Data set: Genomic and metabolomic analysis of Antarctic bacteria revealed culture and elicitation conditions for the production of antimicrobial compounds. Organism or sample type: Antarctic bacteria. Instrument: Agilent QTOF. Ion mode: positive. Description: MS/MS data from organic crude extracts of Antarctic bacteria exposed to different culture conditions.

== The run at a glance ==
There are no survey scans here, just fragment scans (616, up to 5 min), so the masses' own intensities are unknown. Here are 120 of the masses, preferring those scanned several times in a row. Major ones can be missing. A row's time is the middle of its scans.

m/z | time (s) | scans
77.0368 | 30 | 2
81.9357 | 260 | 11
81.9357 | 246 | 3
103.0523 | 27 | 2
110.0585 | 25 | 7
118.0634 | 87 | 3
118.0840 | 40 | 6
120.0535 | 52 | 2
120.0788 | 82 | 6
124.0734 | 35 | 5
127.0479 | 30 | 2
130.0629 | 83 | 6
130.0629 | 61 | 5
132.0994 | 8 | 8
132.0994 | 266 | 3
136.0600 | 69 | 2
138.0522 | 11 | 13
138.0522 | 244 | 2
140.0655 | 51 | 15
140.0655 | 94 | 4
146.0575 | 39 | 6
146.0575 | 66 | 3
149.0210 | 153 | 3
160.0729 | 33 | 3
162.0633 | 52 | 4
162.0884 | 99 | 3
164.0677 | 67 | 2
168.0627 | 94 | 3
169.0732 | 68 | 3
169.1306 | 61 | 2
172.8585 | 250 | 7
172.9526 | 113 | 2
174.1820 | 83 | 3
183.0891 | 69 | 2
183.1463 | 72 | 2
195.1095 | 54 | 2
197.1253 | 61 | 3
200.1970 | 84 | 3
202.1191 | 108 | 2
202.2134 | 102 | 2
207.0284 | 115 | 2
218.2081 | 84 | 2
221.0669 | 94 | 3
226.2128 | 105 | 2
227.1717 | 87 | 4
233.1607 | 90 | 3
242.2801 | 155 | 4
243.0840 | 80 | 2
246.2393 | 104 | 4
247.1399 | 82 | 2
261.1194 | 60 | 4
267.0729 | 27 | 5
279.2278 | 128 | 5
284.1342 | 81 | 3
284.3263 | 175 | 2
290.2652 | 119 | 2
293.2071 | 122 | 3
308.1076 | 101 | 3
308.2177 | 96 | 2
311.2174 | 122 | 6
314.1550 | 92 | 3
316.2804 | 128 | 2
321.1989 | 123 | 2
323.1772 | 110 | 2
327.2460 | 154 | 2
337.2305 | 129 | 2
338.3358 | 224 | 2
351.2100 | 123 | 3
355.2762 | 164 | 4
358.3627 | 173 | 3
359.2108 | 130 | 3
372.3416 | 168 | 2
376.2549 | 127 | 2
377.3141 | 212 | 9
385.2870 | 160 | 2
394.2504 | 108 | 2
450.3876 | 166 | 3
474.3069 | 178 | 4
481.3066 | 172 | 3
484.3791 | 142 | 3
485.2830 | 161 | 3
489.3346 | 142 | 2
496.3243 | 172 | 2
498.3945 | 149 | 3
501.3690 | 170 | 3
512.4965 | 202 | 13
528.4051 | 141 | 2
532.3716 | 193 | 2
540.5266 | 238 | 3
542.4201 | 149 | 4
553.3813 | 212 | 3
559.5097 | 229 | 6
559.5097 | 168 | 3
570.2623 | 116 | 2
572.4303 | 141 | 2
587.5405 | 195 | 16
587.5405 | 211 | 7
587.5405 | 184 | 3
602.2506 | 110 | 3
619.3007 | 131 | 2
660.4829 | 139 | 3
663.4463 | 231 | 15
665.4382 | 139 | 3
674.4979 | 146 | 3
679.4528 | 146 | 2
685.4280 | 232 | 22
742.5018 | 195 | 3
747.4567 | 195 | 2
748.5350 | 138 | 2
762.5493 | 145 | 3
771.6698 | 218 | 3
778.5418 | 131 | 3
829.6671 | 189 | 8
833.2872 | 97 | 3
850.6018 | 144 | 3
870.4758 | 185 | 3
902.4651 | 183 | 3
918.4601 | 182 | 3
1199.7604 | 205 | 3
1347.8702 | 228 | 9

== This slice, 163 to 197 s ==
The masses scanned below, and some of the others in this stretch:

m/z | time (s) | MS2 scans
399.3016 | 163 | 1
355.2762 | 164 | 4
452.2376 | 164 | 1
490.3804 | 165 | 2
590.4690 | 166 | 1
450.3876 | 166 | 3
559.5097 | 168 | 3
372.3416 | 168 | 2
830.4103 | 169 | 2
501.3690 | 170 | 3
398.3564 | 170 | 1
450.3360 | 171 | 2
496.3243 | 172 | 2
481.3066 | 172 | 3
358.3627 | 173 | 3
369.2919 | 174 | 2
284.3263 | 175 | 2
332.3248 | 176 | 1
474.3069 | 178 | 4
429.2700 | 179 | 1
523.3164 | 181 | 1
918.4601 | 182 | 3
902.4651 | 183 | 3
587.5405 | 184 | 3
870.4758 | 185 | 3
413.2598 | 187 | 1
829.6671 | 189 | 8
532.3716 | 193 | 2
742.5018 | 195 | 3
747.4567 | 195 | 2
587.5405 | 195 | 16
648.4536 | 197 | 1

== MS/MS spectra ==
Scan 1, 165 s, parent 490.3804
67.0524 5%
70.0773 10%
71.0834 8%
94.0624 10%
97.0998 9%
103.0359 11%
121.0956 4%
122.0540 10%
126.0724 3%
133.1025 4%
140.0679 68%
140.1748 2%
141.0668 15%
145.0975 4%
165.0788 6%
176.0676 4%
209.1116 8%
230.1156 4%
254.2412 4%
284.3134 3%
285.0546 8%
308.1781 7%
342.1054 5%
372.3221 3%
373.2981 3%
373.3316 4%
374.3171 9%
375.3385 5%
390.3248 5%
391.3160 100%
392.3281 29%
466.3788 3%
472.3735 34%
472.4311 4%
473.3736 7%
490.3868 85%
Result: Precursor loses H2O to 472.3735. Low-mass fragments fit 97.0998 C7H13+. No formula scored well. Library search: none.

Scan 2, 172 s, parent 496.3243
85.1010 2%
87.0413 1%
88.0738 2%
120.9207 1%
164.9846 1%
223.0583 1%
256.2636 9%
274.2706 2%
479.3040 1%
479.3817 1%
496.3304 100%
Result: Low-mass fragments fit 88.0738 C4H10NO+, 85.1010 C6H13+. No formula scored well. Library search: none.

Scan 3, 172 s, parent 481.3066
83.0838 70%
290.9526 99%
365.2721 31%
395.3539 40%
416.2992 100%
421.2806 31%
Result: Tentative composition C25H46NaO7+. This scan alone may not settle the call.

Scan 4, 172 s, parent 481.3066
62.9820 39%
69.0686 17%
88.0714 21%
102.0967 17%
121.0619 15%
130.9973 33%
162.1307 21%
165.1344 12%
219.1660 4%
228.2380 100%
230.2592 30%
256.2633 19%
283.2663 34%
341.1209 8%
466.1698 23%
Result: Tentative composition C25H46NaO7+. This scan alone may not settle the call. Much of the strong signal is not assigned to this ion.

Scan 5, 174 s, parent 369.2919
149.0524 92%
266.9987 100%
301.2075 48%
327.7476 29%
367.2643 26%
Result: Reads as siloxane background ion. This scan alone may not settle the call.

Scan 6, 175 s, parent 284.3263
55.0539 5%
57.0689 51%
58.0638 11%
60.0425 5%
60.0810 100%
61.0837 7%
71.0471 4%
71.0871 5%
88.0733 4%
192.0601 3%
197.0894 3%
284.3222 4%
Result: Likely cetrimonium, CCCCCCCCCCCCCCCC[N+](C)(C)C or a close isomer (C19H42N, [M]+). Class: Organonitrogen compounds.
Fragment ions:
  55.0539 C4H7+
  57.0689 C4H9+
  58.0638 C3H8N+
  60.0810 C3H10N+

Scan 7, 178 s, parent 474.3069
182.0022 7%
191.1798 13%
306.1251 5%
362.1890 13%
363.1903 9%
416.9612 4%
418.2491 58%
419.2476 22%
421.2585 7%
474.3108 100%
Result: Tentative composition C28H45NO3P+.
Possible structures for C28H44NO3P [M+H]+ (probability):
  CC(C)(C)c1ccc(OP(N)(=O)Oc2ccc(C(C)(C)C)cc2C(C)(C)C)c(C(C)(C)C)c1 (in silico) 0.13
  other 0.87
Fragment ions:
  191.1798 C14H23+
  306.1251 C16H21NO3P+ (loss of C12H24)
  362.1890 C20H29NO3P+ (loss of C8H16)
  418.2491 C24H37NO3P+ (loss of C4H8)
  474.3108 precursor

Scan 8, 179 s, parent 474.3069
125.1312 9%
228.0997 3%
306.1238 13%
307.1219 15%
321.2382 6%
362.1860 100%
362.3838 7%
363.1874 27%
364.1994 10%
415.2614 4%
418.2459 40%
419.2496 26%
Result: Tentative composition C28H45NO3P+.
Possible structures for C28H44NO3P [M+H]+ (probability):
  CC(C)(C)c1ccc(OP(N)(=O)Oc2ccc(C(C)(C)C)cc2C(C)(C)C)c(C(C)(C)C)c1 (in silico) 0.13
  other 0.87
Fragment ions:
  125.1312 C9H17+
  306.1238 C16H21NO3P+ (loss of C12H24)
  362.1860 C20H29NO3P+ (loss of C8H16)
  364.1994 C20H31NO3P+ (loss of C8H14)
  418.2459 C24H37NO3P+ (loss of C4H8)

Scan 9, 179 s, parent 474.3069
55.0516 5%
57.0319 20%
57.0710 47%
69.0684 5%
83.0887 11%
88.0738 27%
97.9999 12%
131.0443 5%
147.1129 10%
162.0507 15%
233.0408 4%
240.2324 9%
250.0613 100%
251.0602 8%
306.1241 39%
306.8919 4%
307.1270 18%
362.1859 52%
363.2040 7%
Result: C28H45NO3P+; most likely C28H44NO3P as [M+H]+. No structure assigned. Class: Benzene and substituted derivatives.
Possible structures for C28H44NO3P [M+H]+ (probability):
  CC(C)(C)c1ccc(OP(N)(=O)Oc2ccc(C(C)(C)C)cc2C(C)(C)C)c(C(C)(C)C)c1 (in silico) 0.18
  other 0.82
Fragment ions:
  57.0710 C4H9+
  69.0684 C5H9+
  250.0613 C12H13NO3P+
  306.1241 C16H21NO3P+ (loss of C12H24)
  362.1859 C20H29NO3P+ (loss of C8H16)
  363.2040 C21H32O3P+ (loss of C7H13N)

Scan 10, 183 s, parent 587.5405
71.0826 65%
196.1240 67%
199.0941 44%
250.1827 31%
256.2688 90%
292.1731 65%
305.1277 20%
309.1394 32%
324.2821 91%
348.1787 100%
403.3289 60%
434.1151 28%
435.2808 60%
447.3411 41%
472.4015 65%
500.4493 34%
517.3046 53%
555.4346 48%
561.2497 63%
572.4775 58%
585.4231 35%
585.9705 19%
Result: Tentative composition C36H72N2NaO2+. Another ion of the same compound would help confirm this.

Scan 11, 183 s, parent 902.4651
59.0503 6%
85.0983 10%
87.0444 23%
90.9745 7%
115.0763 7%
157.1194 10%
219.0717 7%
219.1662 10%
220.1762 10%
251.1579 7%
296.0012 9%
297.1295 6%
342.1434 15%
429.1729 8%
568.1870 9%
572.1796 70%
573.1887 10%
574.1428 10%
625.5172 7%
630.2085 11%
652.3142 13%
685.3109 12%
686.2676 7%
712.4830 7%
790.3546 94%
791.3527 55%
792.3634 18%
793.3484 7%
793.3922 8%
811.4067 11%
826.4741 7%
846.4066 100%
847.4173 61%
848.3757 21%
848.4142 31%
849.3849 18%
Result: Precursor loses C4H8 to 846.4066, C3H9NO2 to 811.4067. Low-mass fragments fit 115.0763 C6H11O2+, 87.0444 C4H7O2+, 59.0503 C3H7O+. No formula scored well. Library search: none.

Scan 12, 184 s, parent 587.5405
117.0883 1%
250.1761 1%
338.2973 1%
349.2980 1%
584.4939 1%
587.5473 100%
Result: The ion is C36H72N2NaO2+. Another ion of the same compound would help confirm this.

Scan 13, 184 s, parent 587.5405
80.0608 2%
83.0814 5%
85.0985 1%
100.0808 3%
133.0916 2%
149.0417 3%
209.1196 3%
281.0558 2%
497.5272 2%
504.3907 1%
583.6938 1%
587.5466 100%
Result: Tentative composition C36H72N2NaO2+. Another ion of the same compound would help confirm this.

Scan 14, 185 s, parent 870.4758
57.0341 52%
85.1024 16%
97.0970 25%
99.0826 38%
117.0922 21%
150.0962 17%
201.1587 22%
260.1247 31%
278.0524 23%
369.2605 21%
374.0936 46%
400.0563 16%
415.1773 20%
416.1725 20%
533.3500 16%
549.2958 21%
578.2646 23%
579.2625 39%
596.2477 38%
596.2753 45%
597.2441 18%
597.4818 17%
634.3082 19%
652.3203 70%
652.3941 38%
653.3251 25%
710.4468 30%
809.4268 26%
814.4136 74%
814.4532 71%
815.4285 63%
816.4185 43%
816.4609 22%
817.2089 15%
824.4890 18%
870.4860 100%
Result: Precursor loses C4H8 to 814.4136. Low-mass fragments fit 117.0922 C6H13O2+, 85.1024 C6H13+, 57.0341 C3H5O+. No formula scored well. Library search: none.

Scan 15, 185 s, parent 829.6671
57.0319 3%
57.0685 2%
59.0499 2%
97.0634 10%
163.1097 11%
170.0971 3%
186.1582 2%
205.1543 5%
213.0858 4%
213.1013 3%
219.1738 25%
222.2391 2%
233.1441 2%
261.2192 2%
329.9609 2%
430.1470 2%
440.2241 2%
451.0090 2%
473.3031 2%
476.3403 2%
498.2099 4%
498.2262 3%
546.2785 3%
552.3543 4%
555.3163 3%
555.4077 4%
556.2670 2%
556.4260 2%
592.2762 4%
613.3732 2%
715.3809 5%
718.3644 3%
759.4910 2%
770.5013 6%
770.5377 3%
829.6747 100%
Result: Low-mass fragments fit 59.0499 C3H7O+, 57.0685 C4H9+, 57.0319 C3H5O+. No formula scored well. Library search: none.

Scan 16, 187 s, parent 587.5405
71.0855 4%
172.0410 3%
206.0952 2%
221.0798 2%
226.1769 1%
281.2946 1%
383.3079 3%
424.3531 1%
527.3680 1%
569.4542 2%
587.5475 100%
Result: The ion is C36H72N2NaO2+. Another ion of the same compound would help confirm this.

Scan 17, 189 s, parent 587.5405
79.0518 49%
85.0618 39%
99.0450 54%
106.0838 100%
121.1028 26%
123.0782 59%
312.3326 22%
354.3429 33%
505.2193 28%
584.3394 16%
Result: The ion is C36H72N2NaO2+. Another ion of the same compound would help confirm this.

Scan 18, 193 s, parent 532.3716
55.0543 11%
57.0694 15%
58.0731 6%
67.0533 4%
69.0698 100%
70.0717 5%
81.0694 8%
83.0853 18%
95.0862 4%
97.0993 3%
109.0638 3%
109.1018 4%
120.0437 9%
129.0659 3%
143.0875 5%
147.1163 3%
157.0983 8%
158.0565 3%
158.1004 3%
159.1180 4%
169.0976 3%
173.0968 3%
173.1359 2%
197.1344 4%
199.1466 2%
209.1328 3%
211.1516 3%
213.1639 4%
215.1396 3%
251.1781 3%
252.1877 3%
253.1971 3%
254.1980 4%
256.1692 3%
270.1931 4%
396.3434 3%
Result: Low-mass fragments fit 83.0853 C6H11+, 69.0698 C5H9+, 57.0694 C4H9+, 55.0543 C4H7+. No formula scored well. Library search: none.

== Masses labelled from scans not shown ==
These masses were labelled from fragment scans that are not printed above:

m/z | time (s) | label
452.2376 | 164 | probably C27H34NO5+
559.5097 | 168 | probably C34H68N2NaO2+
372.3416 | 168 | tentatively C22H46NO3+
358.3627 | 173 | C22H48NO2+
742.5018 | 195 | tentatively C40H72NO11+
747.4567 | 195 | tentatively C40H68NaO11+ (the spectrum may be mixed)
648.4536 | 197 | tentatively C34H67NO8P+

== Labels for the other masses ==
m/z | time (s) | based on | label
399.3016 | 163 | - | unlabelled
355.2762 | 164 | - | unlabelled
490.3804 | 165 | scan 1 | unlabelled
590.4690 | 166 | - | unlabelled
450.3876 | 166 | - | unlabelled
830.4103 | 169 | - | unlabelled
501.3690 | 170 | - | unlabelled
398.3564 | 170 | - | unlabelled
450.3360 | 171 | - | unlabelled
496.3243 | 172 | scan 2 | unlabelled
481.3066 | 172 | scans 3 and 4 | tentatively C25H46NaO7+
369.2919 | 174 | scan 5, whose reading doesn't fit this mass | unlabelled
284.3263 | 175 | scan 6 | likely cetrimonium or an isomer, C19H42N [M]+, usually a lab contaminant
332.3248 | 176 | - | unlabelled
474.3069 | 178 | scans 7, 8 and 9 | probably C28H44NO3P [M+H]+
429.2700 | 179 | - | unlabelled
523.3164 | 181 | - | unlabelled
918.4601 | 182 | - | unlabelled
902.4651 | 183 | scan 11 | unlabelled
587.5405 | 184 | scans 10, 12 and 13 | tentatively C36H72N2NaO2+
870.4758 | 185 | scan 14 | unlabelled
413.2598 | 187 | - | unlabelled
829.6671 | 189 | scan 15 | unlabelled
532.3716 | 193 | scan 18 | unlabelled
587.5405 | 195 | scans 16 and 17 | probably C36H72N2NaO2+